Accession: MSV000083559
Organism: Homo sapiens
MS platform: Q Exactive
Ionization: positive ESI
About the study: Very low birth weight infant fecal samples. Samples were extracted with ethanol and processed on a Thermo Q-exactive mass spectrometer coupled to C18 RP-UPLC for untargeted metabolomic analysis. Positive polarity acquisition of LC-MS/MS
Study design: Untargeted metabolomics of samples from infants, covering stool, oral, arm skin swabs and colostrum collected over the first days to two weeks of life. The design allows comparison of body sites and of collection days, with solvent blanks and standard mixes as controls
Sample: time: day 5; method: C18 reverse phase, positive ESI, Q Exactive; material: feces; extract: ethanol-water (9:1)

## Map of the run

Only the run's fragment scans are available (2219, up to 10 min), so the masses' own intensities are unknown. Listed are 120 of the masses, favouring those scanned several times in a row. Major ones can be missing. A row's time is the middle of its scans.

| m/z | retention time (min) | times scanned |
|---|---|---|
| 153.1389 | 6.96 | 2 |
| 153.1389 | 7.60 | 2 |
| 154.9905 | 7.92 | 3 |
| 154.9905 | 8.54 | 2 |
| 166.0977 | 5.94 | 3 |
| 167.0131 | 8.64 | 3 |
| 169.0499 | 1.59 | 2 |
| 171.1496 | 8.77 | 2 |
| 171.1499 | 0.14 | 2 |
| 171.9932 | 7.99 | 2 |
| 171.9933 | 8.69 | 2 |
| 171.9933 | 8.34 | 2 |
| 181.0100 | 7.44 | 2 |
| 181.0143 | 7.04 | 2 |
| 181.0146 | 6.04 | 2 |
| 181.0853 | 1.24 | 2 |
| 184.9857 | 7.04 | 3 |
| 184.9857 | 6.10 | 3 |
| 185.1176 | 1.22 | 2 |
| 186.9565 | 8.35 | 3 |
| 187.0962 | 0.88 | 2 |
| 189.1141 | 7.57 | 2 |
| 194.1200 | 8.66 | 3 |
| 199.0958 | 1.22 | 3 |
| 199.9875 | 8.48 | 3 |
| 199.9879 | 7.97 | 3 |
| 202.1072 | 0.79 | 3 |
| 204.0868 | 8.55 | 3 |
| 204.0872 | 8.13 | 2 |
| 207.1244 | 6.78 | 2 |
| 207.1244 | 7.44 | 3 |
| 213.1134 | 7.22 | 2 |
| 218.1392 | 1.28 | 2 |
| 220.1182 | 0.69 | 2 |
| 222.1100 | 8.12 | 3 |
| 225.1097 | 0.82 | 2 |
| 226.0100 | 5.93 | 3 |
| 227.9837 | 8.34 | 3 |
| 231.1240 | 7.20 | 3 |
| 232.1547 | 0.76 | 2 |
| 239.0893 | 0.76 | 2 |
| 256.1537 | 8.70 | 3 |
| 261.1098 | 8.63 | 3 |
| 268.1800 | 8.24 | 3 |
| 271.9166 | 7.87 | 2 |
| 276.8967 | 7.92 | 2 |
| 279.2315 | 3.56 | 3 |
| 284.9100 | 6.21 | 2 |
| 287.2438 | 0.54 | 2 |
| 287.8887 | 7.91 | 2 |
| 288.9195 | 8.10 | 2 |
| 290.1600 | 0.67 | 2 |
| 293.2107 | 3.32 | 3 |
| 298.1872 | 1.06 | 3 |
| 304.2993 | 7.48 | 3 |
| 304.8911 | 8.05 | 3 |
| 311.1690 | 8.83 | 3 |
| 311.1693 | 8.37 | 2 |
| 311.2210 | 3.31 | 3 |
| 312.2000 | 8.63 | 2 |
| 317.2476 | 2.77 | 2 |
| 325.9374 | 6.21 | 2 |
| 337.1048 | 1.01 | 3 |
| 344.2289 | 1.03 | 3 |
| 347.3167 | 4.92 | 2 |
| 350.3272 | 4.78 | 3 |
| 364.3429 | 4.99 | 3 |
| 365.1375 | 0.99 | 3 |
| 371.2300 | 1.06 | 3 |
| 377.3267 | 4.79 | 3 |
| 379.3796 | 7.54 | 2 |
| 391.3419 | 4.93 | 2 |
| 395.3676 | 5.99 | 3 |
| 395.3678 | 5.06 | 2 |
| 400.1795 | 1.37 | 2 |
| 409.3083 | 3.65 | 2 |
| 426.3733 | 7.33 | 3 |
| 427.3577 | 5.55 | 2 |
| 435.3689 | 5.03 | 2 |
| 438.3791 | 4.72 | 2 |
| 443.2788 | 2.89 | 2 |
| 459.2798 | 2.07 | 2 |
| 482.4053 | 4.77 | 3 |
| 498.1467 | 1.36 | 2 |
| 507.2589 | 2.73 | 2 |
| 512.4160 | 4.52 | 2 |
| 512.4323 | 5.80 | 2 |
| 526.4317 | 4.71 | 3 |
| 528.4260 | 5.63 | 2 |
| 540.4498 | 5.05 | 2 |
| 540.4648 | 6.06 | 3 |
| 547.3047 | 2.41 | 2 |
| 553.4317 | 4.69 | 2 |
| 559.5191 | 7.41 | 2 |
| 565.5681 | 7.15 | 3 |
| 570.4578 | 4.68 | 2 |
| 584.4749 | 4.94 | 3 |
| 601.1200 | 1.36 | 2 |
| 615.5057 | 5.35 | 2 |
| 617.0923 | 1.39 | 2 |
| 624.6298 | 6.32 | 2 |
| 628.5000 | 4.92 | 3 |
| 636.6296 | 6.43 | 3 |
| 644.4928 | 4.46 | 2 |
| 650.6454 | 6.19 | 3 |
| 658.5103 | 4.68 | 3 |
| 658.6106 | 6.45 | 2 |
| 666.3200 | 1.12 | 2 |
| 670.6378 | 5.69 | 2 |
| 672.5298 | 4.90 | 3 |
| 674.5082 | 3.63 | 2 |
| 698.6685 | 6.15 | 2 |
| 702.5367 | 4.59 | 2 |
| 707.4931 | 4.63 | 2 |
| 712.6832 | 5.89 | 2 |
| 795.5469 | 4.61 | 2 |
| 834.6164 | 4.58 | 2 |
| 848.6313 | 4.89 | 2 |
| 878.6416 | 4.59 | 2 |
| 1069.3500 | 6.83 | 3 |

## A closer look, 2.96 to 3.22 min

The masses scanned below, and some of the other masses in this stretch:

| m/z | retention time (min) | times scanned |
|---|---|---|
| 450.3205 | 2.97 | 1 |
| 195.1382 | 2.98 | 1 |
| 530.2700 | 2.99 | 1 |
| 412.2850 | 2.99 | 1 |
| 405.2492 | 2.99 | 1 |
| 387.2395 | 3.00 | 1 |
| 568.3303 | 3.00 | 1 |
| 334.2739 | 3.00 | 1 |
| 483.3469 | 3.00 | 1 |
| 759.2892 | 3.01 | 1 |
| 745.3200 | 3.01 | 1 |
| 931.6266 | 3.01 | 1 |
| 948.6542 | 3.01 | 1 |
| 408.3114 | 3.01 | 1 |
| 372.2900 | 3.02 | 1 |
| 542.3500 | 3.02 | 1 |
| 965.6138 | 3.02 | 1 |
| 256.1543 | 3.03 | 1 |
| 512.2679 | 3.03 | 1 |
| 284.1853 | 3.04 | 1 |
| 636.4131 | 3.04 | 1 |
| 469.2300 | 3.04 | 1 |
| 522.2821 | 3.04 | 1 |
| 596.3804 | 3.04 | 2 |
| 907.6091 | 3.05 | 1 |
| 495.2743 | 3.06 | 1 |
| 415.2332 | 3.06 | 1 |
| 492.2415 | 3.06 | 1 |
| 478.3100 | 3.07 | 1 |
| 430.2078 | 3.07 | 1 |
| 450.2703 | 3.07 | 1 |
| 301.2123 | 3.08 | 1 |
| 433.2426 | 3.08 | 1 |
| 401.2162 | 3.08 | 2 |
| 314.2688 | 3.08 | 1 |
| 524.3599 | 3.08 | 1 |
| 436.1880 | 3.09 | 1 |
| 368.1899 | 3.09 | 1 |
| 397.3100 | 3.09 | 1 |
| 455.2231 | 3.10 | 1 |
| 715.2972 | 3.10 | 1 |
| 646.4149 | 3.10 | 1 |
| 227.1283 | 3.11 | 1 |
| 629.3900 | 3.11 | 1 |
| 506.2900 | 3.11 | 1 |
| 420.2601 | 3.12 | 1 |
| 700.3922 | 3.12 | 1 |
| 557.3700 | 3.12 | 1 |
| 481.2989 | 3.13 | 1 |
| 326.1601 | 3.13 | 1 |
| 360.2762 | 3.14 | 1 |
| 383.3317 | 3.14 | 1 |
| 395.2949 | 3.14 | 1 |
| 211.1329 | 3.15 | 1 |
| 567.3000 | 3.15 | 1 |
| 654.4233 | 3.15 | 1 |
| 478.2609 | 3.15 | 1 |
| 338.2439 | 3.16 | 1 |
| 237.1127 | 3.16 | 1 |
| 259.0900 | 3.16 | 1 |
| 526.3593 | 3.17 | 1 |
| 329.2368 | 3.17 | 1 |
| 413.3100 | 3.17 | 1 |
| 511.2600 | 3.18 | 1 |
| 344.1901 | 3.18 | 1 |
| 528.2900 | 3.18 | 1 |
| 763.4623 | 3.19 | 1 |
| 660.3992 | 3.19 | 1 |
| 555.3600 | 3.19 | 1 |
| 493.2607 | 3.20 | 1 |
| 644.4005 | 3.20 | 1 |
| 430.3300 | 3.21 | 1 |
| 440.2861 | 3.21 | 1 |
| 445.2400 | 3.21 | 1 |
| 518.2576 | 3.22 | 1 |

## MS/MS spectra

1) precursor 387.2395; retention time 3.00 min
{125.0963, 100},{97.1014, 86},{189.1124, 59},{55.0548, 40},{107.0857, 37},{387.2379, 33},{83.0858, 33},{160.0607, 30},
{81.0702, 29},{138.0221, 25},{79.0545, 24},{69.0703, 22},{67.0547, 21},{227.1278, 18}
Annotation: The ion is C20H35O7+.
Annotated peaks:
  m/z 387.2379 C20H35O7+ (precursor)
  m/z 227.1278 C12H19O4+
  m/z 189.1124 C9H17O4+
  m/z 125.0963 C8H13O+
  m/z 107.0857 C8H11+
  m/z 97.1014 C7H13+
  m/z 83.0858 C6H11+
  m/z 81.0702 C6H9+
  m/z 79.0545 C6H7+
  m/z 69.0703 C5H9+
  m/z 67.0547 C5H7+
  m/z 55.0548 C4H7+

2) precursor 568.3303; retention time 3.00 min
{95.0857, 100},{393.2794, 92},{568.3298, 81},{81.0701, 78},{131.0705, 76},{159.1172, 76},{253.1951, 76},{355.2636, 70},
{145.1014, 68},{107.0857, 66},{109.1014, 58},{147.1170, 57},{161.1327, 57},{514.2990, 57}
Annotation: The ion is C30H50NO7S+.
Annotated peaks:
  m/z 568.3298 C30H50NO7S+ (precursor)
  m/z 514.2990 C30H44NO4S+
  m/z 393.2794 C27H37O2+
  m/z 355.2636 C24H35O2+
  m/z 253.1951 C19H25+
  m/z 161.1327 C12H17+
  m/z 159.1172 C12H15+
  m/z 147.1170 C11H15+
  m/z 145.1014 C11H13+
  m/z 131.0705 C6H11O3+
  m/z 109.1014 C8H13+
  m/z 107.0857 C8H11+
  m/z 95.0857 C7H11+
  m/z 81.0701 C6H9+

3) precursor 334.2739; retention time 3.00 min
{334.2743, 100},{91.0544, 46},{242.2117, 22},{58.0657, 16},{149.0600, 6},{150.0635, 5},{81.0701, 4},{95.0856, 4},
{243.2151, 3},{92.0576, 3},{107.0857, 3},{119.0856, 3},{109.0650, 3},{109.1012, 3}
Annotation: Likely formula C21H36NO2 ([M]+, ion C21H36NO2+).
Annotated peaks:
  m/z 334.2743 C21H36NO2+ (precursor)
  m/z 242.2117 C14H28NO2+
  m/z 149.0600 C9H9O2+
  m/z 119.0856 C9H11+
  m/z 109.1012 C8H13+
  m/z 109.0650 C7H9O+
  m/z 107.0857 C8H11+
  m/z 95.0856 C7H11+
  m/z 91.0544 C7H7+
  m/z 81.0701 C6H9+
  m/z 58.0657 C3H8N+
Structure candidates for C21H36NO2 [M]+, most likely first:
  C[N+](C)(CCCCCCCCCCCC(=O)O)Cc1ccccc1 (in silico), p=0.22
  none of these, p=0.78

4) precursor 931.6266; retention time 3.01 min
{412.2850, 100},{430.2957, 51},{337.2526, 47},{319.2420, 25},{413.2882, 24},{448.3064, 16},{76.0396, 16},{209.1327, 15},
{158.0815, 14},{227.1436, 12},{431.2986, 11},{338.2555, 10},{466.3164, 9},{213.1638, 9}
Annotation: The ion is C52H87N2O12+. Likely class: Steroids and steroid derivatives.
Annotated peaks:
  m/z 466.3164 C26H44NO6+
  m/z 448.3064 C26H42NO5+
  m/z 430.2957 C26H40NO4+
  m/z 412.2850 C26H38NO3+
  m/z 337.2526 C24H33O+
  m/z 319.2420 C24H31+
  m/z 227.1436 C16H19O+
  m/z 213.1638 C16H21+
  m/z 209.1327 C16H17+
  m/z 158.0815 C7H12NO3+
  m/z 76.0396 C2H6NO2+

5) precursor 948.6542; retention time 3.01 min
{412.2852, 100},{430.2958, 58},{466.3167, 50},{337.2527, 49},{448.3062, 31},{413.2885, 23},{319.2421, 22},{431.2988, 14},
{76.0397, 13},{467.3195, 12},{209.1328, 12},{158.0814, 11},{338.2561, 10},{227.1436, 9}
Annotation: [2M+NH4]+ of C26H43NO6; probably glycocholic acid, CC(CCC(=O)NCC(=O)O)C1CCC2C3C(O)CC4CC(O)CCC4(C)C3CC(O)C12C or a near isomer. Likely class: Steroids and steroid derivatives. Another ion of the same compound would help confirm this.
Annotated peaks:
  m/z 466.3167 C26H44NO6+
  m/z 448.3062 C26H42NO5+
  m/z 430.2958 C26H40NO4+
  m/z 412.2852 C26H38NO3+
  m/z 337.2527 C24H33O+
  m/z 319.2421 C24H31+
  m/z 227.1436 C16H19O+
  m/z 209.1328 C16H17+
  m/z 158.0814 C7H12NO3+
  m/z 76.0397 C2H6NO2+

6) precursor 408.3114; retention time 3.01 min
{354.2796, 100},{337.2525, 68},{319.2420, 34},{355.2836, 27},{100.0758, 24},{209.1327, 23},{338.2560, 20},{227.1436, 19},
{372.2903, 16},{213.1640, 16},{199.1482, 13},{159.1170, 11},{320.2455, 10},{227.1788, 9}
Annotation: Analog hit: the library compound | CC(CCC(=O)OCCN)C1CCC2C3C(O)CC4CC(O)CCC4(C)C3CC(O)C12C | [M+H]+ | delta -44.0262 | -C2H4O. 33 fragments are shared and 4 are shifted. That gives C24H41NO4 ([M+H]+). The scaffold is a hypothesis.
Annotated peaks:
  m/z 372.2903 C24H38NO2+
  m/z 354.2796 C24H36NO+
  m/z 337.2525 C24H33O+
  m/z 319.2420 C24H31+
  m/z 213.1640 C16H21+
  m/z 209.1327 C16H17+
  m/z 199.1482 C15H19+
  m/z 159.1170 C12H15+
  m/z 100.0758 C5H10NO+

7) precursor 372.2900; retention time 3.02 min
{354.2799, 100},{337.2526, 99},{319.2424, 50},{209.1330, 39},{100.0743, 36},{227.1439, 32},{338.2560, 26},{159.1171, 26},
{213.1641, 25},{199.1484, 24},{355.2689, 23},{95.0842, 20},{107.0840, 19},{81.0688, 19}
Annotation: Elutes with scan 6, and together they fit one molecule, C24H41NO4, as [M+H]+ there and [M+H-2H2O]+ here. [M+H-2H2O]+ of C24H41NO4; a weak lead is CC(CCC(N)=O)C1CCC2C3C(O)CC4CC(O)CCC4(C)C3CC(O)C12C or something close to it. Likely class: Steroids and steroid derivatives.
Annotated peaks:
  m/z 354.2799 C24H36NO+
  m/z 337.2526 C24H33O+
  m/z 319.2424 C24H31+
  m/z 227.1439 C16H19O+
  m/z 213.1641 C16H21+
  m/z 199.1484 C15H19+
  m/z 159.1171 C12H15+
Structure candidates for C24H41NO4 [M+H-2H2O]+, most likely first:
  CC(CCC(N)=O)C1CCC2C3C(O)CC4CC(O)CCC4(C)C3CC(O)C12C, p=0.38
  none of these, p=0.62

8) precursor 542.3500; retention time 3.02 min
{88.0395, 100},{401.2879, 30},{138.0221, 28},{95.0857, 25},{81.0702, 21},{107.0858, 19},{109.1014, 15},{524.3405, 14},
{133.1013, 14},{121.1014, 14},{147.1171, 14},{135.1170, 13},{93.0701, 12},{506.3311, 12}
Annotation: Likely formula C29H51NO6S ([M+H]+, ion C29H52NO6S+). Likely class: Steroids and steroid derivatives.
Annotated peaks:
  m/z 524.3405 C29H50NO5S+
  m/z 506.3311 C29H48NO4S+
  m/z 147.1171 C11H15+
  m/z 138.0221 C3H8NO3S+
  m/z 135.1170 C10H15+
  m/z 133.1013 C10H13+
  m/z 121.1014 C9H13+
  m/z 109.1014 C8H13+
  m/z 107.0858 C8H11+
  m/z 95.0857 C7H11+
  m/z 93.0701 C7H9+
  m/z 88.0395 C3H6NO2+
  m/z 81.0702 C6H9+

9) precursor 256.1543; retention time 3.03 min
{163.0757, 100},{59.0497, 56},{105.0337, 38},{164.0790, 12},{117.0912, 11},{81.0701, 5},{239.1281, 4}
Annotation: Likely formula C13H18O4 ([M+NH4]+, ion C13H22NO4+). Likely class: Benzene and substituted derivatives.
Annotated peaks:
  m/z 239.1281 C13H19O4+
  m/z 163.0757 C10H11O2+
  m/z 117.0912 C6H13O2+
  m/z 105.0337 C7H5O+
  m/z 81.0701 C6H9+
  m/z 59.0497 C3H7O+
Structure candidates for C13H18O4 [M+NH4]+, most likely first:
  1-(2-hydroxypropoxy)propan-2-yl benzoate, CC(O)COCC(C)OC(=O)c1ccccc1, p=0.13
  1-(1-hydroxypropan-2-yloxy)propan-2-yl benzoate, CC(CO)OCC(C)OC(=O)c1ccccc1, p=0.10
  2-(2-hydroxypropoxy)propyl benzoate, CC(O)COC(C)COC(=O)c1ccccc1, p=0.04
  2-(1-hydroxypropan-2-yloxy)propyl benzoate, CC(CO)OC(C)COC(=O)c1ccccc1, p=0.03
  none of these, p=0.70

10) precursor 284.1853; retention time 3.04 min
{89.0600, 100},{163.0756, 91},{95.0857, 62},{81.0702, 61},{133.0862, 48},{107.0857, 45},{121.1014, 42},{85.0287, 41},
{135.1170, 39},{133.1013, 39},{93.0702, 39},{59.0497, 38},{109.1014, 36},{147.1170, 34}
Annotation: Likely formula C15H22O4 ([M+NH4]+, ion C15H26NO4+).
Annotated peaks:
  m/z 147.1170 C11H15+
  m/z 135.1170 C10H15+
  m/z 133.1013 C10H13+
  m/z 121.1014 C9H13+
  m/z 109.1014 C8H13+
  m/z 107.0857 C8H11+
  m/z 95.0857 C7H11+
  m/z 93.0702 C7H9+
  m/z 85.0287 C4H5O2+
  m/z 81.0702 C6H9+
  m/z 59.0497 C3H7O+

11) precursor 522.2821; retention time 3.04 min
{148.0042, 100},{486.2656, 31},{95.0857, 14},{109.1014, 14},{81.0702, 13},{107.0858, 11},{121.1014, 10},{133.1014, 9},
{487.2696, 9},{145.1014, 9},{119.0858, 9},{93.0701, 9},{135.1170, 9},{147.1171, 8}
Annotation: By mass alone: 147.1171 C11H15+, 145.1014 C11H13+, 135.1170 C10H15+, 133.1014 C10H13+, 121.1014 C9H13+, 119.0858 C9H11+, 109.1014 C8H13+, 107.0858 C8H11+, 95.0857 C7H11+, 93.0701 C7H9+, 81.0702 C6H9+.

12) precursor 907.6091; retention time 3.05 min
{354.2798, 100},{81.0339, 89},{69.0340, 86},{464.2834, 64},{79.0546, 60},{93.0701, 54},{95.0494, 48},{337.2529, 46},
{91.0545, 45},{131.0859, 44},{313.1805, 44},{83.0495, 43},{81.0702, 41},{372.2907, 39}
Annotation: By mass alone: 131.0859 C10H11+, 93.0701 C7H9+, 91.0545 C7H7+, 83.0495 C5H7O+, 81.0702 C6H9+, 81.0339 C5H5O+, 79.0546 C6H7+, 69.0340 C4H5O+.

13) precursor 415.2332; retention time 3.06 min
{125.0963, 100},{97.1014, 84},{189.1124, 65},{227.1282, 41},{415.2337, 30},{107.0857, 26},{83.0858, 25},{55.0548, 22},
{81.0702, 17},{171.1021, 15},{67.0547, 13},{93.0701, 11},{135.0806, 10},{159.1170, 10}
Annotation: The ion is C21H35O8+.
Annotated peaks:
  m/z 415.2337 C21H35O8+ (precursor)
  m/z 227.1282 C12H19O4+
  m/z 189.1124 C9H17O4+
  m/z 171.1021 C9H15O3+
  m/z 159.1170 C12H15+
  m/z 135.0806 C9H11O+
  m/z 125.0963 C8H13O+
  m/z 107.0857 C8H11+
  m/z 97.1014 C7H13+
  m/z 93.0701 C7H9+
  m/z 83.0858 C6H11+
  m/z 81.0702 C6H9+
  m/z 67.0547 C5H7+
  m/z 55.0548 C4H7+

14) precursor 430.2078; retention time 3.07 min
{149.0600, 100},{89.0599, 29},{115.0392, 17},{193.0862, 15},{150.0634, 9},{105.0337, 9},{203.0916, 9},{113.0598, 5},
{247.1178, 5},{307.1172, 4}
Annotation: Likely formula C20H28O9 ([M+NH4]+, ion C20H32NO9+). Likely class: Benzene and substituted derivatives.
Annotated peaks:
  m/z 247.1178 C11H19O6+
  m/z 203.0916 C9H15O5+
  m/z 193.0862 C11H13O3+
  m/z 149.0600 C9H9O2+
  m/z 115.0392 C5H7O3+
  m/z 113.0598 C6H9O2+
  m/z 105.0337 C7H5O+
  m/z 89.0599 C4H9O2+
Structure candidates for C20H28O9 [M+NH4]+, most likely first:
  O=C(CCCC(=O)OCCOCCOC(=O)c1ccccc1)OCCOCCO (in silico), p=0.12
  none of these, p=0.88

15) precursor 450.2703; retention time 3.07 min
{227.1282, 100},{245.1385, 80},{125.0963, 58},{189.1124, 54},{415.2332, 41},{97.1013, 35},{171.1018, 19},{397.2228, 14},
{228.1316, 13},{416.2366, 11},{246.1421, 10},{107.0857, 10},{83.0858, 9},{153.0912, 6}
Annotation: Best ion formula, uncertain: C21H40NO9+.
Annotated peaks:
  m/z 415.2332 C21H35O8+
  m/z 397.2228 C21H33O7+
  m/z 245.1385 C12H21O5+
  m/z 227.1282 C12H19O4+
  m/z 189.1124 C9H17O4+
  m/z 171.1018 C9H15O3+
  m/z 153.0912 C9H13O2+
  m/z 125.0963 C8H13O+
  m/z 107.0857 C8H11+
  m/z 97.1013 C7H13+
  m/z 83.0858 C6H11+

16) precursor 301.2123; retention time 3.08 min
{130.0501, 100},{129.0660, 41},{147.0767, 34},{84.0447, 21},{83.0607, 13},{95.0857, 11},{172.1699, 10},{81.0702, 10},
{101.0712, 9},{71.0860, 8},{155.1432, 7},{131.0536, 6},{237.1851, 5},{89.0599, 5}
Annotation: Neutral formula C15H28N2O4 ([M+H]+); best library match Gln-C10:0, SMILES CCCCCCCCCC(=O)NC(CCC(N)=O)C(=O)O.
Annotated peaks:
  m/z 172.1699 C10H22NO+ (piece *NC(=O)CCCCCCCCC)
  m/z 155.1432 C10H19O+ (piece *C(=O)CCCCCCCCC)
  m/z 147.0767 C5H11N2O3+ (piece *NC(CCC(N)=O)C(=O)O)
  m/z 130.0501 C5H8NO3+ (piece *C(CCC(N)=O)C(=O)O)
  m/z 129.0660 C5H9N2O2+
  m/z 101.0712 C4H9N2O+
  m/z 95.0857 C7H11+
  m/z 84.0447 C4H6NO+
  m/z 83.0607 C4H7N2+
  m/z 81.0702 C6H9+
  m/z 71.0860 C5H11+ (piece *CCCCC)

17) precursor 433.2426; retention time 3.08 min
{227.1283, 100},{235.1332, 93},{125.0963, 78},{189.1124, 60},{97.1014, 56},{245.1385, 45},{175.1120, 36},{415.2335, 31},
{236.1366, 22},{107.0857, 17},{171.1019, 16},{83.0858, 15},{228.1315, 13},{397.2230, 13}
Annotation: Best ion formula, uncertain: C21H37O9+.
Annotated peaks:
  m/z 415.2335 C21H35O8+
  m/z 397.2230 C21H33O7+
  m/z 245.1385 C12H21O5+
  m/z 235.1332 C14H19O3+
  m/z 227.1283 C12H19O4+
  m/z 189.1124 C9H17O4+
  m/z 175.1120 C12H15O+
  m/z 171.1019 C9H15O3+
  m/z 125.0963 C8H13O+
  m/z 107.0857 C8H11+
  m/z 97.1014 C7H13+
  m/z 83.0858 C6H11+

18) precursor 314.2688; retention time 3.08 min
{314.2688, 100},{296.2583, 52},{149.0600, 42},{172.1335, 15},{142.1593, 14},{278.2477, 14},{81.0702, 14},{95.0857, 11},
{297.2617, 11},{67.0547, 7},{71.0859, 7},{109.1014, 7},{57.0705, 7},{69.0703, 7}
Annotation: The ion is C18H36NO3+.
Annotated peaks:
  m/z 314.2688 C18H36NO3+ (precursor)
  m/z 296.2583 C18H34NO2+
  m/z 278.2477 C18H32NO+
  m/z 172.1335 C9H18NO2+
  m/z 142.1593 C9H20N+
  m/z 109.1014 C8H13+
  m/z 95.0857 C7H11+
  m/z 81.0702 C6H9+
  m/z 71.0859 C5H11+
  m/z 69.0703 C5H9+
  m/z 67.0547 C5H7+
  m/z 57.0705 C4H9+

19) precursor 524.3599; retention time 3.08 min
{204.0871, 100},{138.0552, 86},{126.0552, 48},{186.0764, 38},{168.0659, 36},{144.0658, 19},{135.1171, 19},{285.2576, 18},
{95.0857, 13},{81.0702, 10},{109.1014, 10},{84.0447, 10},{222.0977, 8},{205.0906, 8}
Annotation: Likely formula C29H49NO7 ([M+H]+, ion C29H50NO7+).
Annotated peaks:
  m/z 285.2576 C21H33+
  m/z 222.0977 C8H16NO6+
  m/z 204.0871 C8H14NO5+
  m/z 186.0764 C8H12NO4+
  m/z 168.0659 C8H10NO3+
  m/z 144.0658 C6H10NO3+
  m/z 138.0552 C7H8NO2+
  m/z 135.1171 C10H15+
  m/z 126.0552 C6H8NO2+
  m/z 109.1014 C8H13+
  m/z 95.0857 C7H11+
  m/z 84.0447 C4H6NO+
  m/z 81.0702 C6H9+
Structure candidates for C29H49NO7 [M+H]+, most likely first:
  CC(=O)NC1C(OC(C)C2CCC3C4CCC5CC(O)CCC5(C)C4CCC23C)OC(CO)C(O)C1O (in silico), p=0.08
  CC(=O)NC1C(OC2CCC3(C)C(CCC4C3CCC3(C)C(C(C)O)CCC43)C2)OC(CO)C(O)C1O (in silico), p=0.08
  none of these, p=0.84

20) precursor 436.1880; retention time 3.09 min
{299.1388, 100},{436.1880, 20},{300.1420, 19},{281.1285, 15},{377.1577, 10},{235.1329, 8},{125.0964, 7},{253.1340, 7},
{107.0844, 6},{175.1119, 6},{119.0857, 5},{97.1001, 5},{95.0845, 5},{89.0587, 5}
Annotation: Likely formula C24H25N3O5 ([M+H]+, ion C24H26N3O5+). A better scan would help confirm this.
Annotated peaks:
  m/z 436.1880 C24H26N3O5+ (precursor)
  m/z 299.1388 C17H19N2O3+
  m/z 281.1285 C17H17N2O2+
  m/z 253.1340 C16H17N2O+
  m/z 235.1329 C14H19O3+
  m/z 175.1119 C12H15O+
  m/z 125.0964 C8H13O+
  m/z 119.0857 C9H11+

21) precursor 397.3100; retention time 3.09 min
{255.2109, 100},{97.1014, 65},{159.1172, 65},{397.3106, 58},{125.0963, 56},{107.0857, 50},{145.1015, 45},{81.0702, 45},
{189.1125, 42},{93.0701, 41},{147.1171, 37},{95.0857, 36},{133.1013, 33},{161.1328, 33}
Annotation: The ion is C27H41O2+.
Annotated peaks:
  m/z 397.3106 C27H41O2+ (precursor)
  m/z 255.2109 C19H27+
  m/z 161.1328 C12H17+
  m/z 159.1172 C12H15+
  m/z 147.1171 C11H15+
  m/z 145.1015 C11H13+
  m/z 133.1013 C10H13+
  m/z 125.0963 C8H13O+
  m/z 107.0857 C8H11+
  m/z 97.1014 C7H13+
  m/z 95.0857 C7H11+
  m/z 93.0701 C7H9+
  m/z 81.0702 C6H9+

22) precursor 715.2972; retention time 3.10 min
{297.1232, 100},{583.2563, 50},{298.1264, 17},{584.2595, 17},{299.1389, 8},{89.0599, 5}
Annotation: Likely formula C38H42N4O10 ([M+H]+, ion C38H43N4O10+). Likely class: Tetrapyrroles and derivatives.
Annotated peaks:
  m/z 583.2563 C33H35N4O6+
  m/z 299.1389 C17H19N2O3+
  m/z 297.1232 C17H17N2O3+

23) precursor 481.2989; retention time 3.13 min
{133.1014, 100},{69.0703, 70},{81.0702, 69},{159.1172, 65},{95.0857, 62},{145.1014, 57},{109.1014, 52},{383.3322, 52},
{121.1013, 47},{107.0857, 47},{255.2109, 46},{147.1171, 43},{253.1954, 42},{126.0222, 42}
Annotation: By mass alone: 159.1172 C12H15+, 147.1171 C11H15+, 145.1014 C11H13+, 133.1014 C10H13+, 121.1013 C9H13+, 109.1014 C8H13+, 107.0857 C8H11+, 95.0857 C7H11+, 81.0702 C6H9+, 69.0703 C5H9+. Ranked ion formulas (unconfirmed): C27H45O5S+ 0.35.

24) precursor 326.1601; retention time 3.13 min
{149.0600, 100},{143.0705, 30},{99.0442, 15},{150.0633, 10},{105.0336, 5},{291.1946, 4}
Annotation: Likely formula C16H20O6 ([M+NH4]+, ion C16H24NO6+). Likely class: Benzene and substituted derivatives.
Annotated peaks:
  m/z 149.0600 C9H9O2+
  m/z 143.0705 C7H11O3+
  m/z 105.0336 C7H5O+
  m/z 99.0442 C5H7O2+
Structure candidates for C16H20O6 [M+NH4]+, most likely first:
  CC(=O)CCC(=O)OCCOCCOC(=O)c1ccccc1 (in silico), p=0.20
  none of these, p=0.80

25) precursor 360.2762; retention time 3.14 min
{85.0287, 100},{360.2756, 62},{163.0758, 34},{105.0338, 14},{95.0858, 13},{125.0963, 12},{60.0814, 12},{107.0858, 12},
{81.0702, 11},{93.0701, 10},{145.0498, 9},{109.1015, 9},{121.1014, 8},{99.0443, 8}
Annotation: Fragments are those of a acylcarnitine. Mass fits CAR 12:0;O, C19H37NO5, as [M+H]+. The places of the oxygens and of any double bond are not determined.
Annotated peaks:
  m/z 360.2756 C19H38NO5+ (precursor)
  m/z 163.0758 C10H11O2+
  m/z 145.0498 C6H9O4+
  m/z 125.0963 C8H13O+
  m/z 121.1014 C9H13+
  m/z 109.1015 C8H13+
  m/z 107.0858 C8H11+
  m/z 105.0338 C7H5O+
  m/z 99.0443 C5H7O2+
  m/z 95.0858 C7H11+
  m/z 93.0701 C7H9+
  m/z 85.0287 C4H5O2+
  m/z 81.0702 C6H9+
  m/z 60.0814 C3H10N+

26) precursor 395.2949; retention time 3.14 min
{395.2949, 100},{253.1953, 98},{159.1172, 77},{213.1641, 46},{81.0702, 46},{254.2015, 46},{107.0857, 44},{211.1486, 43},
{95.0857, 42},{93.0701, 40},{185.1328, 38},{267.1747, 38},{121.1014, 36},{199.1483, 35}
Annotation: The ion is C27H39O2+. Likely class: Steroids and steroid derivatives.
Annotated peaks:
  m/z 395.2949 C27H39O2+ (precursor)
  m/z 267.1747 C19H23O+
  m/z 253.1953 C19H25+
  m/z 213.1641 C16H21+
  m/z 211.1486 C16H19+
  m/z 199.1483 C15H19+
  m/z 185.1328 C14H17+
  m/z 159.1172 C12H15+
  m/z 121.1014 C9H13+
  m/z 107.0857 C8H11+
  m/z 95.0857 C7H11+
  m/z 93.0701 C7H9+
  m/z 81.0702 C6H9+

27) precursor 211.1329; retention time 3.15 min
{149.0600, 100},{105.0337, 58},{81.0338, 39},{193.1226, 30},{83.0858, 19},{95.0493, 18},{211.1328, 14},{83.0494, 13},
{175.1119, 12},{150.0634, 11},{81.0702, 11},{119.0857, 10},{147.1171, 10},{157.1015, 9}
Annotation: The ion is C12H19O3+. Possibly formed in the source.
Annotated peaks:
  m/z 211.1328 C12H19O3+ (precursor)
  m/z 193.1226 C12H17O2+
  m/z 175.1119 C12H15O+
  m/z 157.1015 C12H13+
  m/z 149.0600 C9H9O2+
  m/z 147.1171 C11H15+
  m/z 119.0857 C9H11+
  m/z 105.0337 C7H5O+
  m/z 95.0493 C6H7O+
  m/z 83.0858 C6H11+
  m/z 83.0494 C5H7O+
  m/z 81.0702 C6H9+
  m/z 81.0338 C5H5O+

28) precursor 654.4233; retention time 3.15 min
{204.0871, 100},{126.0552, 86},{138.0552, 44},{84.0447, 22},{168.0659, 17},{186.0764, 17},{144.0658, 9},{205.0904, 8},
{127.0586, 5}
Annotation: The ion is C35H60NO10+.
Annotated peaks:
  m/z 204.0871 C8H14NO5+
  m/z 186.0764 C8H12NO4+
  m/z 168.0659 C8H10NO3+
  m/z 144.0658 C6H10NO3+
  m/z 138.0552 C7H8NO2+
  m/z 126.0552 C6H8NO2+
  m/z 84.0447 C4H6NO+

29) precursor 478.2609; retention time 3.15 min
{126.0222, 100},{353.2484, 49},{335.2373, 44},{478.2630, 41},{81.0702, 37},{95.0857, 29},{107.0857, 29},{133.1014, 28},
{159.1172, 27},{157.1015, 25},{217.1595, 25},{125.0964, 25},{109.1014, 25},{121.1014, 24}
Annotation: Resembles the [M+H-2H2O]+ spectrum of (((3a,4b,7a)-3,4,7-trihydroxy-24-oxocholan-24-yl)amino)ethanesulfonic acid (CC(CCC(=O)NCCS(=O)(=O)O)C1CCC2C3C(O)CC4C(O)C(O)CCC4(C)C3CCC12C, m/z 480.2778); the precursor differs by -H2. 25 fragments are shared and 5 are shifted. Ion formula C26H40NO5S+. Treat the relationship as a lead only.
Annotated peaks:
  m/z 478.2630 C26H40NO5S+ (precursor)
  m/z 335.2373 C24H31O+
  m/z 217.1595 C15H21O+
  m/z 159.1172 C12H15+
  m/z 157.1015 C12H13+
  m/z 133.1014 C10H13+
  m/z 126.0222 C2H8NO3S+
  m/z 121.1014 C9H13+
  m/z 109.1014 C8H13+
  m/z 107.0857 C8H11+
  m/z 95.0857 C7H11+
  m/z 81.0702 C6H9+

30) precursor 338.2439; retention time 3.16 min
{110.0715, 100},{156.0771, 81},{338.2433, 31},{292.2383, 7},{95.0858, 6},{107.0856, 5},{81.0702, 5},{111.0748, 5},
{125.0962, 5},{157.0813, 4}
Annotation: C18H31N3O3, [M+H]+: CCCCCCCCCCCC(=O)NC(Cc1c[nH]cn1)C(=O)O or an isomer (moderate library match). The spectrum does not separate it from His-C12:0.
Annotated peaks:
  m/z 338.2433 C18H32N3O3+ (precursor)
  m/z 292.2383 C17H30N3O+
  m/z 156.0771 C6H10N3O2+
  m/z 110.0715 C5H8N3+
  m/z 95.0858 C7H11+
  m/z 81.0702 C6H9+

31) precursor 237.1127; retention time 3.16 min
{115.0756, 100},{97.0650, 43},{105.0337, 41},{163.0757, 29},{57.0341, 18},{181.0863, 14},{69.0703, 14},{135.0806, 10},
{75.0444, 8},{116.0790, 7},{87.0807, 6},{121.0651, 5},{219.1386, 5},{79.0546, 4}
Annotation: Likely formula C13H16O4 ([M+H]+, ion C13H17O4+). Likely class: Benzene and substituted derivatives.
Annotated peaks:
  m/z 181.0863 C10H13O3+
  m/z 163.0757 C10H11O2+
  m/z 135.0806 C9H11O+
  m/z 121.0651 C8H9O+
  m/z 115.0756 C6H11O2+
  m/z 105.0337 C7H5O+
  m/z 97.0650 C6H9O+
  m/z 87.0807 C5H11O+
  m/z 79.0546 C6H7+
  m/z 75.0444 C3H7O2+
  m/z 69.0703 C5H9+
  m/z 57.0341 C3H5O+

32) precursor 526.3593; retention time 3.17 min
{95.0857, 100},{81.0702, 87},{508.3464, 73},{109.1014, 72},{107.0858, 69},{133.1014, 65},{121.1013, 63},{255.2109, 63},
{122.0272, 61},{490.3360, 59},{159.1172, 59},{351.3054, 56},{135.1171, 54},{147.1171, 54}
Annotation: Likely formula C29H51NO5S ([M+H]+, ion C29H52NO5S+). Likely class: Steroids and steroid derivatives.
Annotated peaks:
  m/z 508.3464 C29H50NO4S+
  m/z 490.3360 C29H48NO3S+
  m/z 351.3054 C26H39+
  m/z 255.2109 C19H27+
  m/z 159.1172 C12H15+
  m/z 147.1171 C11H15+
  m/z 135.1171 C10H15+
  m/z 133.1014 C10H13+
  m/z 122.0272 C3H8NO2S+
  m/z 121.1013 C9H13+
  m/z 109.1014 C8H13+
  m/z 107.0858 C8H11+
  m/z 95.0857 C7H11+
  m/z 81.0702 C6H9+

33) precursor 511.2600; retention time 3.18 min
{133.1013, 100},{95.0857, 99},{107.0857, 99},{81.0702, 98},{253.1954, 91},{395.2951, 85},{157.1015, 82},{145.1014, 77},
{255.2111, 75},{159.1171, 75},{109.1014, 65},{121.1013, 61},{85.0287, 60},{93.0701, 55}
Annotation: By mass alone: 159.1171 C12H15+, 157.1015 C12H13+, 145.1014 C11H13+, 133.1013 C10H13+, 121.1013 C9H13+, 109.1014 C8H13+, 107.0857 C8H11+, 95.0857 C7H11+, 93.0701 C7H9+, 85.0287 C4H5O2+, 81.0702 C6H9+. Ranked ion formulas (unconfirmed): C32H35N2O4+ 0.16.

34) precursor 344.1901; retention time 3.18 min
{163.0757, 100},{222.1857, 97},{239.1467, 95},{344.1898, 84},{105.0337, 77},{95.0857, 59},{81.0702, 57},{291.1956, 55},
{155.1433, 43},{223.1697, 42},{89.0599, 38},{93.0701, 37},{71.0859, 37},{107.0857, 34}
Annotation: Likely formula C17H29NO4S ([M+H]+, ion C17H30NO4S+).
Annotated peaks:
  m/z 344.1898 C17H30NO4S+ (precursor)
  m/z 239.1467 C14H23OS+
  m/z 223.1697 C14H23O2+
  m/z 222.1857 C14H24NO+
  m/z 163.0757 C10H11O2+
  m/z 155.1433 C10H19O+
  m/z 107.0857 C8H11+
  m/z 105.0337 C7H5O+
  m/z 95.0857 C7H11+
  m/z 93.0701 C7H9+
  m/z 81.0702 C6H9+
  m/z 71.0859 C5H11+

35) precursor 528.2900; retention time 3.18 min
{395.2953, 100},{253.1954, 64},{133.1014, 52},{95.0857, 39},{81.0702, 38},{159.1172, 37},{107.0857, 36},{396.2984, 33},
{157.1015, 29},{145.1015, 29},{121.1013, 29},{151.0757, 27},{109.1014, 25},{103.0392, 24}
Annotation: By mass alone: 159.1172 C12H15+, 157.1015 C12H13+, 145.1015 C11H13+, 133.1014 C10H13+, 121.1013 C9H13+, 109.1014 C8H13+, 107.0857 C8H11+, 103.0392 C4H7O3+, 95.0857 C7H11+, 81.0702 C6H9+. Ranked ion formulas (unconfirmed): C29H42N3O4S+ 0.08.

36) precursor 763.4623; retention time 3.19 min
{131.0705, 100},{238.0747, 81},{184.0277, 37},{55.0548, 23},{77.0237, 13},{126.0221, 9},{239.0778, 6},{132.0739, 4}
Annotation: By mass alone: 77.0237 C2H5O3+, 55.0548 C4H7+.

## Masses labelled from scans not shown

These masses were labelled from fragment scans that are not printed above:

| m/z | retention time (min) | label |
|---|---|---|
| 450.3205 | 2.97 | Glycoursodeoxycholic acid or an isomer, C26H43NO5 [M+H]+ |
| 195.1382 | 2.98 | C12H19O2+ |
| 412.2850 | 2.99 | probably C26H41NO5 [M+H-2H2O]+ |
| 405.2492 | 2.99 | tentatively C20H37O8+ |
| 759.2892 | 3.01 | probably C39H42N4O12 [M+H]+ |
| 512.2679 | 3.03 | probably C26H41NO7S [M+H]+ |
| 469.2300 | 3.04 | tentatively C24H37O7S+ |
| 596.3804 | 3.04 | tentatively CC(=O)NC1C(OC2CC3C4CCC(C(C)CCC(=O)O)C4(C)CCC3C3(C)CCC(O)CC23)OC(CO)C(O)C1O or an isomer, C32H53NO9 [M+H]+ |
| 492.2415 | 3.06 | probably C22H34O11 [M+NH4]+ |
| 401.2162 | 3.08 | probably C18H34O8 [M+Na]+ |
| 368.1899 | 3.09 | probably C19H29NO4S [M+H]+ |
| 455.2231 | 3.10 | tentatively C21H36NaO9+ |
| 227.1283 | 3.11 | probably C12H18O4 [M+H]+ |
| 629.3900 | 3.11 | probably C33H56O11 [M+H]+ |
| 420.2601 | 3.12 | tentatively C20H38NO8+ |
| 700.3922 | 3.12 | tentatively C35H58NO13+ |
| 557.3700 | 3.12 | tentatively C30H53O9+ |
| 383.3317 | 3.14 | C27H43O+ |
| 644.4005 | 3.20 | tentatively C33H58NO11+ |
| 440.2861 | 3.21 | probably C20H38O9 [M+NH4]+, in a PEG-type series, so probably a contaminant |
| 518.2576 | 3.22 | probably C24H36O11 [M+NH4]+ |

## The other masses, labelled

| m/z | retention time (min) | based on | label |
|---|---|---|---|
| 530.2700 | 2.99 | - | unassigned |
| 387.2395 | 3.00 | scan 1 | C20H35O7+ |
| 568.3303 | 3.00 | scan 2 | C30H50NO7S+ |
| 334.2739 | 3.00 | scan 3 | probably C21H36NO2 [M]+ |
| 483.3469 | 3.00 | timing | probably [M+NH4]+ of the molecule that gives 948.6542 (likely glycocholic acid or an isomer) |
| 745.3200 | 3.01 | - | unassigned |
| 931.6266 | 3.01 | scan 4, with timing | probably [2M+H]+ of the molecule that gives 948.6542 (likely glycocholic acid or an isomer) |
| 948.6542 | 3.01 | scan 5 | likely glycocholic acid or an isomer, C26H43NO6 [2M+NH4]+ |
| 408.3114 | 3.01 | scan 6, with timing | probably [M+H]+ of the molecule that gives 372.2900 (C24H41NO4) |
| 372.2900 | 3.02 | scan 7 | tentatively CC(CCC(N)=O)C1CCC2C3C(O)CC4CC(O)CCC4(C)C3CC(O)C12C or an isomer, C24H41NO4 [M+H-2H2O]+ |
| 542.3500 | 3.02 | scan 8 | probably C29H51NO6S [M+H]+ |
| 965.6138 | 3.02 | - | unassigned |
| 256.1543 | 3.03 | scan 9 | probably C13H18O4 [M+NH4]+ |
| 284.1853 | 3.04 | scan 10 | probably C15H22O4 [M+NH4]+ |
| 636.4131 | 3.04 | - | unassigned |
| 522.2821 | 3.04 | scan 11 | unassigned |
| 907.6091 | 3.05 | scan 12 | unassigned |
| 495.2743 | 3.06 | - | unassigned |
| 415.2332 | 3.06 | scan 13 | C21H35O8+ |
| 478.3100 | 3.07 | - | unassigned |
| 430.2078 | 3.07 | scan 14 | probably C20H28O9 [M+NH4]+ |
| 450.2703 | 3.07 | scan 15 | tentatively C21H40NO9+ |
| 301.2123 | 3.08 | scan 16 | putatively Gln-C10:0, C15H28N2O4 [M+H]+ |
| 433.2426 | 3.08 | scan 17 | tentatively C21H37O9+ |
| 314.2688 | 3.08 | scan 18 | C18H36NO3+ |
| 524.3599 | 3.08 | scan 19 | probably C29H49NO7 [M+H]+ |
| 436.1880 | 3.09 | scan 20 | probably C24H25N3O5 [M+H]+ |
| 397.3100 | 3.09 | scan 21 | C27H41O2+ |
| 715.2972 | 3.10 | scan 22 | probably C38H42N4O10 [M+H]+ |
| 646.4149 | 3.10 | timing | probably [M+NH4]+ of the molecule that gives 629.3900 (C33H56O11) |
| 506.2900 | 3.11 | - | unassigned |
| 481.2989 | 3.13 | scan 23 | unassigned |
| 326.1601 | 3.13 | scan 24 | probably C16H20O6 [M+NH4]+ |
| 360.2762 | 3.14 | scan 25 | CAR 12:0;O, C19H37NO5 [M+H]+ |
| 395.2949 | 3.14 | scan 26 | C27H39O2+ |
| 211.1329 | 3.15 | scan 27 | C12H19O3+ |
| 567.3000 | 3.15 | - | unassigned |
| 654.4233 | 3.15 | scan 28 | C35H60NO10+ |
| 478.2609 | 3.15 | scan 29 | C26H40NO5S+ |
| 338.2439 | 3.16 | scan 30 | tentatively CCCCCCCCCCCC(=O)NC(Cc1c[nH]cn1)C(=O)O or an isomer, C18H31N3O3 [M+H]+ |
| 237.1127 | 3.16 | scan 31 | probably C13H16O4 [M+H]+ |
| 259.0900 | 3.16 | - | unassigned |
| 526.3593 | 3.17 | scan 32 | probably C29H51NO5S [M+H]+ |
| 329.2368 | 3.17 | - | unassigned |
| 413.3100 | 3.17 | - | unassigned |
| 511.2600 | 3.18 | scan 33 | unassigned |
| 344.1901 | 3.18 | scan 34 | probably C17H29NO4S [M+H]+ |
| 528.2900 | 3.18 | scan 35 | unassigned |
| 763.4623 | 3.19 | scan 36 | unassigned |
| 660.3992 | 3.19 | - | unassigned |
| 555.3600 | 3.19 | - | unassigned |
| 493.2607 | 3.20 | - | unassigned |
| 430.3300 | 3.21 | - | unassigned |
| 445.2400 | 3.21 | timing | probably [M+Na]+ of the molecule that gives 440.2861 (C20H38O9), in a PEG-type series, so probably a contaminant |

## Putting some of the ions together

- At 3.01 min, 3 masses probably come from one molecule, likely glycocholic acid or an isomer (C26H43NO6): 948.6542 [2M+NH4]+, 483.3469 [M+NH4]+ and 931.6266 [2M+H]+.
- At 3.02 min, 2 masses probably come from one molecule, tentatively CC(CCC(N)=O)C1CCC2C3C(O)CC4CC(O)CCC4(C)C3CC(O)C12C or an isomer (C24H41NO4): 372.2900 [M+H-2H2O]+ and 408.3114 [M+H]+.
- At 3.11 min, 2 masses probably come from one molecule, C33H56O11: 629.3900 [M+H]+ and 646.4149 [M+NH4]+.
- At 3.21 min, 2 masses probably come from one molecule, C20H38O9, in a PEG-type series, so probably a contaminant: 440.2861 [M+NH4]+ and 445.2400 [M+Na]+.